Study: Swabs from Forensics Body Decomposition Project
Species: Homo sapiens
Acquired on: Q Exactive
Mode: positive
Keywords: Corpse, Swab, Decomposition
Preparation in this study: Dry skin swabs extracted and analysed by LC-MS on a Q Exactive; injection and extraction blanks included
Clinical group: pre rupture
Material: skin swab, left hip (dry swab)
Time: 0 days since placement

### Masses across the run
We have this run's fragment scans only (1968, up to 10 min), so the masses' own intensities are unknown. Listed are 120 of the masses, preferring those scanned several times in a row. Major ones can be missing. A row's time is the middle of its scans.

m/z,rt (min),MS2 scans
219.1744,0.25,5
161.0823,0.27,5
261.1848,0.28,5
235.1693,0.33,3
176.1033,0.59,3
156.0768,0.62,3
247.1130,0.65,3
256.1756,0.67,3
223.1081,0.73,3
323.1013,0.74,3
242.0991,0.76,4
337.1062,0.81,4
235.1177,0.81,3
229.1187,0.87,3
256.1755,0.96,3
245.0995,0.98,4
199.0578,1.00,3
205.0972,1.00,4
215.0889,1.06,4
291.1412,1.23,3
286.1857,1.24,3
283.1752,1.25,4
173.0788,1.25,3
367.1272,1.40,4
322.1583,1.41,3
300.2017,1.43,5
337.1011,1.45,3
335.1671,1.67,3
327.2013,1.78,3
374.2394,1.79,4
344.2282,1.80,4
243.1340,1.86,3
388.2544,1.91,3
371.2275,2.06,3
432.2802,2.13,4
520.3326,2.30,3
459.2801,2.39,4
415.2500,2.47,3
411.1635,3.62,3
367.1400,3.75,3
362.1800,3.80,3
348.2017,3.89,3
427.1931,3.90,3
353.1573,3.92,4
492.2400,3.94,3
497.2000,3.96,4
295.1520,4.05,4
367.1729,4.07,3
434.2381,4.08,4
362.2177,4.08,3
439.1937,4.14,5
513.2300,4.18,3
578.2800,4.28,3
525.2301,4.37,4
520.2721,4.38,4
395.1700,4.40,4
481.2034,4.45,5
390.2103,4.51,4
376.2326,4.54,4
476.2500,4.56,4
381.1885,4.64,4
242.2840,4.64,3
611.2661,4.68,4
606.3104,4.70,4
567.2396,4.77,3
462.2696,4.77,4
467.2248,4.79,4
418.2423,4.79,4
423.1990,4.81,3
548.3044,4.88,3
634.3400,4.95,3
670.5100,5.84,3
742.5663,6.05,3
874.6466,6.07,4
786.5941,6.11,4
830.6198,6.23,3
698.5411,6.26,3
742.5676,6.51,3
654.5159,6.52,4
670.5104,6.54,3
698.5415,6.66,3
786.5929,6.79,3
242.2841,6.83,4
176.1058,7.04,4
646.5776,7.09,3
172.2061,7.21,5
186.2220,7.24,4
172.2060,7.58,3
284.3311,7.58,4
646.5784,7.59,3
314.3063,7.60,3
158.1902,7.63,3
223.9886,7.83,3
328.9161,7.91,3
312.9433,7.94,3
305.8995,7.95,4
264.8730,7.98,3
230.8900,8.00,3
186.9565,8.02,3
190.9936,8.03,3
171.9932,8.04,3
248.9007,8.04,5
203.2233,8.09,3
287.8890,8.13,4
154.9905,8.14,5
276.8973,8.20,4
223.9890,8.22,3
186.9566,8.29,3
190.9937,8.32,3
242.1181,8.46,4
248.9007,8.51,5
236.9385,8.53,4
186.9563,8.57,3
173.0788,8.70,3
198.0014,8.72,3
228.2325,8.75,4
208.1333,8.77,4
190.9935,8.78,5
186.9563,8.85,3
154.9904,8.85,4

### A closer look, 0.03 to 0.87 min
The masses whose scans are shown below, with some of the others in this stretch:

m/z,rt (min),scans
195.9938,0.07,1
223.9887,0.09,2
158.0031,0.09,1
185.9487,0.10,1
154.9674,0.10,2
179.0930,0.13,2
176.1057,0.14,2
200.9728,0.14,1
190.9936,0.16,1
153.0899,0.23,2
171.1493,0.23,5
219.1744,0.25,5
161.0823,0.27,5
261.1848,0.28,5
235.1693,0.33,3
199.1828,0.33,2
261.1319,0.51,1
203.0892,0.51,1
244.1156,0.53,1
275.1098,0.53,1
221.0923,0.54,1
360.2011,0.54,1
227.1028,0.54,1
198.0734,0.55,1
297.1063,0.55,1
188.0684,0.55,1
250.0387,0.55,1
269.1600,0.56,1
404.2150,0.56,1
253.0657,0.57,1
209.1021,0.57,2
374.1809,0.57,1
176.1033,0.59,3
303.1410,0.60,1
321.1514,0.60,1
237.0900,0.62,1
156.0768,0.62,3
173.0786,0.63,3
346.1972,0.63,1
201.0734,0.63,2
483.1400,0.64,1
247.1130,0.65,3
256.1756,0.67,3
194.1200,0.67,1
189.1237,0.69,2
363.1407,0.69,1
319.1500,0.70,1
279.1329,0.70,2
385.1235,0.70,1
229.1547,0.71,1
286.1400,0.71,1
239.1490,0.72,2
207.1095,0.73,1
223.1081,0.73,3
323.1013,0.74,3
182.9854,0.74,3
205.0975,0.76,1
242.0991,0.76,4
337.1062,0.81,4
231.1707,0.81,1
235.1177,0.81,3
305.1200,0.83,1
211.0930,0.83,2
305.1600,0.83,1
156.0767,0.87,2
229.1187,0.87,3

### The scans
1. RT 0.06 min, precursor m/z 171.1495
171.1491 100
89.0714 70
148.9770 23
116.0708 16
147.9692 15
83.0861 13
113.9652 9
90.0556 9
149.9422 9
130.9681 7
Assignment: C9H19N2O+; most likely C9H18N2O as [M+H]+. No structure assigned. Confidence 0.90.
Fragment ions: 171.1491 C9H19N2O+ precursor; 89.0714 C3H9N2O+ loss of C6H10; 83.0861 C6H11+ loss of C3H8N2O

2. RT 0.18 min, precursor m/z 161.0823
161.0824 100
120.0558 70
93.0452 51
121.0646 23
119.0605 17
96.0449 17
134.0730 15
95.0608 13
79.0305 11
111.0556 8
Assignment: Ion formula C8H9N4+; adduct and structure open. Confidence 0.97.
Fragment ions: 161.0824 C8H9N4+ precursor; 121.0646 C6H7N3+•; 120.0558 C6H6N3+ loss of C2H3N; 119.0605 C7H7N2+ loss of CH2N2; 95.0608 C5H7N2+ loss of C3H2N2; 93.0452 C5H5N2+ loss of C3H4N2

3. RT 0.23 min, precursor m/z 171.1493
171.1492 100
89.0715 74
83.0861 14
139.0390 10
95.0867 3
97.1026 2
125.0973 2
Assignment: C9H19N2O+; most likely C9H18N2O as [M+H]+. No structure assigned. Confidence 0.91.
Ranked candidates for C9H18N2O [M+H]+: 3-Cyclohexyl-1,1-dimethylurea, CN(C)C(=O)NC1CCCCC1 0.25; 1-Cyclohexyl-3-ethylurea, CCNC(=O)NC1CCCCC1 0.05; other 0.70
Fragment ions: 171.1492 C9H19N2O+ precursor; 95.0867 C7H11+ loss of C2H8N2O; 89.0715 C3H9N2O+ loss of C6H10; 83.0861 C6H11+ loss of C3H8N2O

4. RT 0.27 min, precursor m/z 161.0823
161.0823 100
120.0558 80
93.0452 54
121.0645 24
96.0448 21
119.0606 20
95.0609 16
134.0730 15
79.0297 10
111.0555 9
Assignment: Ion formula C8H9N4+; adduct and structure open. Confidence 0.97.
Fragment ions: 161.0823 C8H9N4+ precursor; 121.0645 C6H7N3+•; 120.0558 C6H6N3+ loss of C2H3N; 119.0606 C7H7N2+ loss of CH2N2; 95.0609 C5H7N2+ loss of C3H2N2; 93.0452 C5H5N2+ loss of C3H4N2; 79.0297 C4H3N2+ loss of C4H6N2

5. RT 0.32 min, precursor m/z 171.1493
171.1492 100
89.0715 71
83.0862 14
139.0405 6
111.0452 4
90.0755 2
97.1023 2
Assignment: C9H19N2O+; most likely C9H18N2O as [M+H]+. No structure assigned. Confidence 0.91.
Ranked candidates for C9H18N2O [M+H]+: 3-Cyclohexyl-1,1-dimethylurea, CN(C)C(=O)NC1CCCCC1 0.25; 1-Cyclohexyl-3-ethylurea, CCNC(=O)NC1CCCCC1 0.05; other 0.70
Fragment ions: 171.1492 C9H19N2O+ precursor; 89.0715 C3H9N2O+ loss of C6H10; 83.0862 C6H11+ loss of C3H8N2O

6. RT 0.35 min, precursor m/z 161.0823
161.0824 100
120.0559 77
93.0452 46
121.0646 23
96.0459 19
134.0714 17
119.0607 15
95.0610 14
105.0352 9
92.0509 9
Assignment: Ion formula C8H9N4+; adduct and structure open. Confidence 0.97.
Fragment ions: 161.0824 C8H9N4+ precursor; 134.0714 C7H8N3+ loss of HCN; 121.0646 C6H7N3+•; 120.0559 C6H6N3+ loss of C2H3N; 119.0607 C7H7N2+ loss of CH2N2; 95.0610 C5H7N2+ loss of C3H2N2; 93.0452 C5H5N2+ loss of C3H4N2

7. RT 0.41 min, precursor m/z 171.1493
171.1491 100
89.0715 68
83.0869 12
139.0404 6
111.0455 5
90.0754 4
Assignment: C9H19N2O+; most likely C9H18N2O as [M+H]+. No structure assigned. Confidence 0.91.
Ranked candidates for C9H18N2O [M+H]+: 3-Cyclohexyl-1,1-dimethylurea, CN(C)C(=O)NC1CCCCC1 0.25; 1-Cyclohexyl-3-ethylurea, CCNC(=O)NC1CCCCC1 0.05; other 0.70
Fragment ions: 171.1491 C9H19N2O+ precursor; 89.0715 C3H9N2O+ loss of C6H10

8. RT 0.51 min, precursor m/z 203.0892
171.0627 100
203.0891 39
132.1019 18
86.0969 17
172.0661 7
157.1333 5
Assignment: Neutral losses: CH4O to 171.0627.

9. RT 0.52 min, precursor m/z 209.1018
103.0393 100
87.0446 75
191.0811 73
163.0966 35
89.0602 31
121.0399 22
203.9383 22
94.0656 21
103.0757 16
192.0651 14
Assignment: Ion formula C8H17O6+; adduct and structure open. Confidence 0.99.
Fragment ions: 163.0966 C7H15O4+ loss of CH2O2; 103.0757 C5H11O2+; 103.0393 C4H7O3+; 89.0602 C4H9O2+; 87.0446 C4H7O2+

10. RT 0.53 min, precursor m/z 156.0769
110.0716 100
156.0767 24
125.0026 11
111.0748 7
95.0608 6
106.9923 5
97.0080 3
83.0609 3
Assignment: C6H9N3O2, seen as [M+H]+; assigned to histidine, NC(Cc1c[nH]cn1)C(=O)O. Confidence 0.94. Class: Carboxylic acids and derivatives.
Ranked candidates for C6H9N3O2 [M+H]+: histidine, NC(Cc1c[nH]cn1)C(=O)O 0.94; other 0.06
Fragment ions: 156.0767 C6H10N3O2+ precursor; 110.0716 C5H8N3+ histidine immonium; 95.0608 C5H7N2+ loss of CH3NO2

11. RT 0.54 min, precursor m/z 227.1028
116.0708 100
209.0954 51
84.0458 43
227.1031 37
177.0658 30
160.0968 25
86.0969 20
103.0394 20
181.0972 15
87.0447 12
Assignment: C10H15N2O4+; most likely C10H14N2O4 as [M+H]+. No structure assigned. Confidence 0.92. Class: Carboxylic acids and derivatives.
Ranked candidates for C10H14N2O4 [M+H]+: PyroGlu-Pro, O=C1CCC(C(=O)N2CCCC2C(=O)O)N1 0.45; other 0.55
Fragment ions: 227.1031 C10H15N2O4+ precursor; 181.0972 C9H13N2O2+ loss of CH2O2; 177.0658 C9H9N2O2+; 160.0968 C7H14NO3+ loss of C3HNO; 116.0708 C5H10NO2+; 103.0394 C4H7O3+; 87.0447 C4H7O2+; 86.0969 C5H12N+

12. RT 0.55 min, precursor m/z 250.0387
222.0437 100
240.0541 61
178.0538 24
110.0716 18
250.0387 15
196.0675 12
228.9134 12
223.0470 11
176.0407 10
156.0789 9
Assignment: Reads as calcium adduct ion (CaC10H12NO4+). Confidence 0.76.

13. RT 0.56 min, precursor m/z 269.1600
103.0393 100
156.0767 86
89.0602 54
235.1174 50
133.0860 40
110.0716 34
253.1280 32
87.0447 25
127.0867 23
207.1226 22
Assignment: Ranked ion formulas (unconfirmed): C12H21N4O3+, score 0.13. Fragments with one fitting formula: 89.0602 C4H9O2+. Possible markers: 89.0602 (polyethylene glycol unit).

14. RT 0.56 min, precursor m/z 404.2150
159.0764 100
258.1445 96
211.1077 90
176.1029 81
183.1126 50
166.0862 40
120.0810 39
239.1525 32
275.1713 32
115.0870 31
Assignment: [M+H]+ of C16H29N5O7; a weak lead is CC(C)C(NC(=O)C(N)CCC(=O)O)C(=O)NC(CCCNC(N)=O)C(=O)O or something close to it. Confidence 0.62.
Fragment ions: 275.1713 C11H23N4O4+; 258.1445 C11H20N3O4+; 239.1525 C13H21NO3+•; 211.1077 C10H15N2O3+; 183.1126 C9H15N2O2+; 176.1029 C6H14N3O3+; 166.0862 C9H12NO2+; 159.0764 C6H11N2O3+; 120.0810 C8H10N+; 115.0870 C5H11N2O+

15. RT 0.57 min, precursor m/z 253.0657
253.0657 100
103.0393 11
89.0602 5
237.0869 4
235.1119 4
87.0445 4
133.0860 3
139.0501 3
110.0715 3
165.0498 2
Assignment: Fragments with one fitting formula: 139.0501 C6H7N2O2+, 87.0445 C4H7O2+.

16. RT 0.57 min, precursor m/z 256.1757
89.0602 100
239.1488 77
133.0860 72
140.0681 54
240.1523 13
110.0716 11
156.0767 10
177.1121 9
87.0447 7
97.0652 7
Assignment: pentaethylene glycol, OCCOCCOCCOCCOCCO or a close isomer (C10H22O6, [M+NH4]+). Confidence 0.91. Class: Organooxygen compounds.
Ranked candidates for C10H22O6 [M+NH4]+: pentaethylene glycol, OCCOCCOCCOCCOCCO 0.40; other 0.60
Fragment ions: 239.1488 C10H23O6+ loss of NH3; 97.0652 C6H9O+; 89.0602 C4H9O2+; 87.0447 C4H7O2+

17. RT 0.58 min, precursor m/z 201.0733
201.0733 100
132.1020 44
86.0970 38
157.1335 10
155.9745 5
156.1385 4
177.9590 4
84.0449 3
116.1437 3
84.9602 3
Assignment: Fragments with one fitting formula: 84.0449 C4H6NO+.

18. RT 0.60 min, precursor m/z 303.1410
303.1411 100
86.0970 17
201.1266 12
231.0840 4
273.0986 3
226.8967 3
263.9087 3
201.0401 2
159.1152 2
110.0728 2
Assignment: Fragments with one fitting formula: 86.0970 C5H12N+. Possible markers: 86.0970 (leucine or isoleucine immonium).

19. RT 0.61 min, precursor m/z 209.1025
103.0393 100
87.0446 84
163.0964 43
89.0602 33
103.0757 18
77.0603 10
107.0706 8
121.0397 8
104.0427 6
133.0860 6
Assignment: Ion formula C8H17O6+; adduct and structure open. Confidence 0.97.
Fragment ions: 163.0964 C7H15O4+ loss of CH2O2; 107.0706 C4H11O3+; 103.0757 C5H11O2+; 103.0393 C4H7O3+; 89.0602 C4H9O2+; 87.0446 C4H7O2+; 77.0603 C3H9O2+

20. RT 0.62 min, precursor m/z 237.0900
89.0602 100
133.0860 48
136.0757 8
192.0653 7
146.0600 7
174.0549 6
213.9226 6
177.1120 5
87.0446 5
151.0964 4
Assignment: Ranked ion formulas (unconfirmed): C8H17N2O4S+, score 0.58. If right, neutral C8H16N2O4S, [M+H]+. If C8H17N2O4S+: fragments: 151.0964 C6H15O4+, 136.0757 C8H10NO+, 89.0602 C4H9O2+, 87.0446 C4H7O2+.

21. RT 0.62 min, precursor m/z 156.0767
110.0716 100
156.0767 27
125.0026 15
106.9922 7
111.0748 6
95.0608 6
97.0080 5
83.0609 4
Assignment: C6H9N3O2, seen as [M+H]+; assigned to histidine, NC(Cc1c[nH]cn1)C(=O)O. Confidence 0.94. Class: Carboxylic acids and derivatives.
Ranked candidates for C6H9N3O2 [M+H]+: histidine, NC(Cc1c[nH]cn1)C(=O)O 0.94; other 0.06
Fragment ions: 156.0767 C6H10N3O2+ precursor; 110.0716 C5H8N3+ histidine immonium; 95.0608 C5H7N2+ loss of CH3NO2

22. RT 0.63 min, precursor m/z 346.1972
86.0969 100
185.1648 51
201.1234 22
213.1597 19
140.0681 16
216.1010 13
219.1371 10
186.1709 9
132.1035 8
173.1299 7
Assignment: C15H28N3O6+; most likely C15H27N3O6 as [M+H]+. No structure assigned. Confidence 0.80.
Ranked candidates for C15H27N3O6 [M+H]+: Ile-Val-Asp, CCC(C)C(N)C(=O)NC(C(=O)NC(CC(=O)O)C(=O)O)C(C)C 0.18; Leu-Val-Asp, CC(C)CC(N)C(=O)NC(C(=O)NC(CC(=O)O)C(=O)O)C(C)C 0.09; Val-Ile-Asp, CCC(C)C(NC(=O)C(N)C(C)C)C(=O)NC(CC(=O)O)C(=O)O 0.06; Val-Leu-Asp, CC(C)CC(NC(=O)C(N)C(C)C)C(=O)NC(CC(=O)O)C(=O)O 0.05; other 0.62
Fragment ions: 216.1010 C13H14NO2+; 213.1597 C11H21N2O2+; 201.1234 C9H17N2O3+; 185.1648 C10H21N2O+; 173.1299 C8H17N2O2+; 86.0969 C5H12N+

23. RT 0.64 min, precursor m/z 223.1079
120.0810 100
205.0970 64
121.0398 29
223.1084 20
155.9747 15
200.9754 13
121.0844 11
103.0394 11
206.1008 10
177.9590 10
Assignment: C11H15N2O3+; most likely C11H14N2O3 as [M+H]+. No structure assigned. Confidence 0.85.
Fragment ions: 223.1084 C11H15N2O3+ precursor; 205.0970 C11H13N2O2+ loss of H2O; 121.0398 C6H5N2O+; 120.0810 C8H10N+; 103.0394 C4H7O3+

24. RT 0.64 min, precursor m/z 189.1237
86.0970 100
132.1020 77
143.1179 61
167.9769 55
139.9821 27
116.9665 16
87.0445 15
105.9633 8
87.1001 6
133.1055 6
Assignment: C8H17N2O3+; most likely C8H16N2O3 as [M+H]+. No structure assigned. Confidence 0.97. Class: Carboxylic acids and derivatives.
Ranked candidates for C8H16N2O3 [M+H]+: Gly-Leu, CC(C)CC(NC(=O)CN)C(=O)O 0.35; Gly-Ile, CCC(C)C(NC(=O)CN)C(=O)O 0.08; other 0.57
Fragment ions: 143.1179 C7H15N2O+ loss of CH2O2; 132.1020 C6H14NO2+ loss of C2H3NO; 87.0445 C4H7O2+; 86.0970 C5H12N+

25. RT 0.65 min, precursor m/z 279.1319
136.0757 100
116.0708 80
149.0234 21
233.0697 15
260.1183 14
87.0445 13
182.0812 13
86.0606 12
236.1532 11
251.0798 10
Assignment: Tentative: tyrosyl-proline (C14H18N2O4, [M+H]+), NC(Cc1ccc(O)cc1)C(=O)N1CCCC1C(=O)O, or a close isomer. Class: Organic acids and derivatives / Carboxylic acids and derivatives.
Fragment ions: 149.0234 C8H5O3+; 136.0757 C8H10NO+; 116.0708 C5H10NO2+

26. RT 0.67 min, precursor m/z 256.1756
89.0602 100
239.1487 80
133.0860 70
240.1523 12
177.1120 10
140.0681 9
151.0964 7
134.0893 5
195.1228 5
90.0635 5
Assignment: C10H22O6, seen as [M+NH4]+; assigned to pentaethylene glycol, OCCOCCOCCOCCOCCO. Confidence 0.90. Class: Organooxygen compounds.
Ranked candidates for C10H22O6 [M+NH4]+: pentaethylene glycol, OCCOCCOCCOCCOCCO 0.90; other 0.10
Fragment ions: 239.1487 C10H23O6+ loss of NH3; 195.1228 C8H19O5+ (*OCCOCCOCCOCCO); 151.0964 C6H15O4+ (*OCCOCCOCCO); 89.0602 C4H9O2+ (*CCOCCO)

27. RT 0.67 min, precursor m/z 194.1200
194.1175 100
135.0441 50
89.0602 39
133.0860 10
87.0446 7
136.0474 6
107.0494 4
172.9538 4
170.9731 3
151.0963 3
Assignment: Ion formula C11H16NO2+; adduct and structure open. Confidence 0.92.
Fragment ions: 194.1175 C11H16NO2+ precursor; 135.0441 C8H7O2+ loss of C3H9N; 107.0494 C7H7O+ loss of C4H9NO; 87.0446 C4H7O2+

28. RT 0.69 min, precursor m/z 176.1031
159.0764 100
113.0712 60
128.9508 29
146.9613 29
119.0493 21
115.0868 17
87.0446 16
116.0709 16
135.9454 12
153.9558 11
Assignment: [M+H]+ of C6H13N3O3; a weak lead is Citrulline, NC(=O)NCCCC(N)C(=O)O or something close to it. Confidence 0.58. Class: Carboxylic acids and derivatives.
Ranked candidates for C6H13N3O3 [M+H]+: Citrulline, NC(=O)NCCCC(N)C(=O)O 0.48; other 0.52
Fragment ions: 159.0764 C6H11N2O3+ loss of NH3; 116.0709 C5H10NO2+ loss of CH4N2O; 115.0868 C5H11N2O+ loss of CH3NO2; 113.0712 C5H9N2O+ loss of CH5NO2; 87.0446 C4H7O2+ loss of C2H7N3O

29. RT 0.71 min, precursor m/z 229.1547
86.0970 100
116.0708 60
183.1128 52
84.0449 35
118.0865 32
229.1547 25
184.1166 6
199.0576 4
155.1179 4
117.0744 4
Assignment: C11H21N2O3+; most likely C11H20N2O3 as [M+H]+. No structure assigned. Confidence 0.94. Class: Carboxylic acids and derivatives.
Ranked candidates for C11H20N2O3 [M+H]+: Leucylproline, CC(C)CC(N)C(=O)N1CCCC1C(=O)O 0.07; H-Ile-Pro-OH, CCC(C)C(N)C(=O)N1CCCC1C(=O)O 0.04; other 0.89
Fragment ions: 229.1547 C11H21N2O3+ precursor; 183.1128 C9H15N2O2+ loss of C2H6O; 155.1179 C8H15N2O+ loss of C3H6O2; 118.0865 C5H12NO2+; 116.0708 C5H10NO2+; 86.0970 C5H12N+; 84.0449 C4H6NO+

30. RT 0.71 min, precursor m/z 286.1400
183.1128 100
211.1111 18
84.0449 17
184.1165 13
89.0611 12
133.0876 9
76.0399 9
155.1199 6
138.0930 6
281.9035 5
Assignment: Tentative composition C12H20N3O5+. This spectrum alone may not be enough to confirm it. Confidence 0.57.
Ranked candidates for C12H19N3O5 [M+H]+: O=C(NCC(=O)N1CCCC1C(=O)O)C1CC(O)CN1 (in silico) 0.12; other 0.88
Fragment ions: 183.1128 C9H15N2O2+; 84.0449 C4H6NO+; 76.0399 C2H6NO2+

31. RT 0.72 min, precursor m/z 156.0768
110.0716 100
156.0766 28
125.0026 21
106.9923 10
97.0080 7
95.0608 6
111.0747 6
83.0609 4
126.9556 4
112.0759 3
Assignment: C6H9N3O2, seen as [M+H]+; assigned to histidine, NC(Cc1c[nH]cn1)C(=O)O. Confidence 0.94. Class: Carboxylic acids and derivatives.
Ranked candidates for C6H9N3O2 [M+H]+: histidine, NC(Cc1c[nH]cn1)C(=O)O 0.94; other 0.06
Fragment ions: 156.0766 C6H10N3O2+ precursor; 110.0716 C5H8N3+ histidine immonium; 95.0608 C5H7N2+ loss of CH3NO2; 83.0609 C4H7N2+ (*Cc1c[nH]cn1)

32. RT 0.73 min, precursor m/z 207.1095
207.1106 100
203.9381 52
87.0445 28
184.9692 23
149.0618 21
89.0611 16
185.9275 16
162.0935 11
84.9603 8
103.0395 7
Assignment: Fragments with one fitting formula: 87.0445 C4H7O2+.

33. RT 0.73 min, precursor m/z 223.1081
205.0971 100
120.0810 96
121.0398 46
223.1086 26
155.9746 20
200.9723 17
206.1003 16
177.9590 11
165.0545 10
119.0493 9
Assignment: C11H15N2O3+; most likely C11H14N2O3 as [M+H]+. No structure assigned. Confidence 0.92.
Ranked candidates for C11H14N2O3 [M+H]+: Glycyl-phenylalanine, NCC(=O)NC(Cc1ccccc1)C(=O)O 0.18; other 0.82
Fragment ions: 223.1086 C11H15N2O3+ precursor; 205.0971 C11H13N2O2+ loss of H2O; 165.0545 C9H9O3+ loss of C2H6N2; 121.0398 C6H5N2O+; 120.0810 C8H10N+; 119.0493 C8H7O+

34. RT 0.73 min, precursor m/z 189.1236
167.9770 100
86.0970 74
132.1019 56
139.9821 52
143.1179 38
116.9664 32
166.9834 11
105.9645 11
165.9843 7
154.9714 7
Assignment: Ion formula C8H17N2O3+; adduct and structure open. A better scan would help confirm this. Much of the strong signal is not assigned to this ion.

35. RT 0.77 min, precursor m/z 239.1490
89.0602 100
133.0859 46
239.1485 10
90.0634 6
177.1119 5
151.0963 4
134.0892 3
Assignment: Likely pentaethylene glycol, OCCOCCOCCOCCOCCO (C10H22O6, [M+H]+). Confidence 0.90. Class: Organooxygen compounds.
Ranked candidates for C10H22O6 [M+H]+: pentaethylene glycol, OCCOCCOCCOCCOCCO 0.90; other 0.10
Fragment ions: 239.1485 C10H23O6+ precursor; 89.0602 C4H9O2+ (*CCOCCO)

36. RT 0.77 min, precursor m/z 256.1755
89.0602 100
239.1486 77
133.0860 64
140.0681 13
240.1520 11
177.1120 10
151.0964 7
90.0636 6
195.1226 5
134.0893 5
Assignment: C10H22O6, seen as [M+NH4]+; assigned to pentaethylene glycol, OCCOCCOCCOCCOCCO. Confidence 0.90. Class: Organooxygen compounds.
Ranked candidates for C10H22O6 [M+NH4]+: pentaethylene glycol, OCCOCCOCCOCCOCCO 0.90; other 0.10
Fragment ions: 239.1486 C10H23O6+ loss of NH3; 195.1226 C8H19O5+ (*OCCOCCOCCOCCO); 151.0964 C6H15O4+ (*OCCOCCOCCO); 89.0602 C4H9O2+ (*CCOCCO)

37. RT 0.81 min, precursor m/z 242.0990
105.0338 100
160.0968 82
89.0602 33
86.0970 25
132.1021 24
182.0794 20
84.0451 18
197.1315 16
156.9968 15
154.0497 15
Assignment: Fragments with one fitting formula: 89.0602 C4H9O2+, 86.0970 C5H12N+, 84.0451 C4H6NO+. Possible markers: 89.0602 (polyethylene glycol unit), 86.0970 (leucine or isoleucine immonium), 84.0451 (glutamate or glutamine fragment).

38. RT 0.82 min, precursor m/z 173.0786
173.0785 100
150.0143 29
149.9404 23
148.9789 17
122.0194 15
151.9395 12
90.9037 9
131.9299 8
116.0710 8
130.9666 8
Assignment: Tentative composition C6H14NaO4+. This spectrum alone may not be enough to confirm it.

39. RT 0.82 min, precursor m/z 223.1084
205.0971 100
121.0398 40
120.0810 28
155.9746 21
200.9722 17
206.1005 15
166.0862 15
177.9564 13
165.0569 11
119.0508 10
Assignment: C11H15N2O3+; most likely C11H14N2O3 as [M+H]+. No structure assigned. Confidence 0.81.
Fragment ions: 205.0971 C11H13N2O2+ loss of H2O; 166.0862 C9H12NO2+ loss of C2H3NO; 121.0398 C6H5N2O+; 120.0810 C8H10N+

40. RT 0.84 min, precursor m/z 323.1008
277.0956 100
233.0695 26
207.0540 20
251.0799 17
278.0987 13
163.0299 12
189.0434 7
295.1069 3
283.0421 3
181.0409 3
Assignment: Reads as metal adduct ion. Confidence 0.51.

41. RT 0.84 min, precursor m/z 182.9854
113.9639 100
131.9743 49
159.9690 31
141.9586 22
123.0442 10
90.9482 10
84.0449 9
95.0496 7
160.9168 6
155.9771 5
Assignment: Reads as inorganic or metal-containing ion. Confidence 0.80.

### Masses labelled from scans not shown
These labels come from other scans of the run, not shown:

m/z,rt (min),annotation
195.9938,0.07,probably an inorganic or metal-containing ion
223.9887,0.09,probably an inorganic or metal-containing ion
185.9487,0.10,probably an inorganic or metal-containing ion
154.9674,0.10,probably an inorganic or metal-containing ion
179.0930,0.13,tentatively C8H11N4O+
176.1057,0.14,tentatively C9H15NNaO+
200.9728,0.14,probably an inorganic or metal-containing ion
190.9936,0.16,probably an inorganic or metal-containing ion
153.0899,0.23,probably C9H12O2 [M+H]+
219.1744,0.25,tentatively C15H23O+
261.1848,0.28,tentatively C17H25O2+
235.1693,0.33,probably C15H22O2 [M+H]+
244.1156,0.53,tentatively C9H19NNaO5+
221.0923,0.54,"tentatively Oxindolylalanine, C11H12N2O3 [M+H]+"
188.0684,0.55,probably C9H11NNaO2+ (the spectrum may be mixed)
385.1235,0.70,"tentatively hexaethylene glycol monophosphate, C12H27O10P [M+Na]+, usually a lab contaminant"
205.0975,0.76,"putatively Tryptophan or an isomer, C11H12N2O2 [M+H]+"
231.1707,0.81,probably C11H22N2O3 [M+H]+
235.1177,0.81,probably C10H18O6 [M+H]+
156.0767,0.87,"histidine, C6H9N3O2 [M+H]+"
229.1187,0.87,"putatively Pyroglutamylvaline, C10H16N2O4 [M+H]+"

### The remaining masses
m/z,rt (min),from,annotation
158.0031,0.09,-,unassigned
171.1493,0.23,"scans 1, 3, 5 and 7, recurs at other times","probably C9H18N2O [M+H]+ (perhaps background, or a peak's tail)"
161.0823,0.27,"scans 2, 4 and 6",C8H9N4+
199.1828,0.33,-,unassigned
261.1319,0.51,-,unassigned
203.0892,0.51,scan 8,unassigned
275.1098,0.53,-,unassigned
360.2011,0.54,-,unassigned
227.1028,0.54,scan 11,probably C10H14N2O4 [M+H]+
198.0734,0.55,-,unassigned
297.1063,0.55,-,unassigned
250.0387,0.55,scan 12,probably a calcium adduct ion
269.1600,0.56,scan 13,unassigned
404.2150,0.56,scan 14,"tentatively CC(C)C(NC(=O)C(N)CCC(=O)O)C(=O)NC(CCCNC(N)=O)C(=O)O or an isomer, C16H29N5O7 [M+H]+"
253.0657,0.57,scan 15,unassigned
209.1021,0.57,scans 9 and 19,C8H17O6+
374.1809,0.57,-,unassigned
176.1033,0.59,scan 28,"tentatively Citrulline or an isomer, C6H13N3O3 [M+H]+"
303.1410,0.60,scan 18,unassigned
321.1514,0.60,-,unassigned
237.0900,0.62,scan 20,unassigned
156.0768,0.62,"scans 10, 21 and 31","histidine, C6H9N3O2 [M+H]+"
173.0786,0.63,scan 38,tentatively C6H14NaO4+
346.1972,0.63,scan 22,probably C15H27N3O6 [M+H]+
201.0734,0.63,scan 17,unassigned
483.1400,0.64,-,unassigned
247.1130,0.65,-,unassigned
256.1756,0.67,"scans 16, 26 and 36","pentaethylene glycol or an isomer, C10H22O6 [M+NH4]+, usually a lab contaminant"
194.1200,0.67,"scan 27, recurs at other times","C11H16NO2+ (perhaps background, or a peak's tail)"
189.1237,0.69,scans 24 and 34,probably C8H16N2O3 [M+H]+
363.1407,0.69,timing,"probably [M+H]+ of the molecule that gives 385.1235 (tentatively hexaethylene glycol monophosphate), usually a lab contaminant"
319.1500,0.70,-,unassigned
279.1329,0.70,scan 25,"tentatively tyrosyl-proline or an isomer, C14H18N2O4 [M+H]+"
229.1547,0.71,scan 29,probably C11H20N2O3 [M+H]+
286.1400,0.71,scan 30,tentatively C12H20N3O5+
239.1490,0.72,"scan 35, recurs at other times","likely pentaethylene glycol, C10H22O6 [M+H]+, usually a lab contaminant (perhaps background, or a peak's tail)"
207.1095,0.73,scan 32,unassigned
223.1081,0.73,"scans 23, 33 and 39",probably C11H14N2O3 [M+H]+
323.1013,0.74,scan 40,probably a metal adduct ion
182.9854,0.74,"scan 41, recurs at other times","probably an inorganic or metal-containing ion (perhaps background, or a peak's tail)"
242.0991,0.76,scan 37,unassigned
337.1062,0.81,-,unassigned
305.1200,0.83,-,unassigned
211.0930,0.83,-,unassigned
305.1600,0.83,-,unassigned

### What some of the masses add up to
- At 0.70 min, 2 masses probably come from one molecule, tentatively hexaethylene glycol monophosphate (C12H27O10P), usually a lab contaminant: 385.1235 [M+Na]+ and 363.1407 [M+H]+.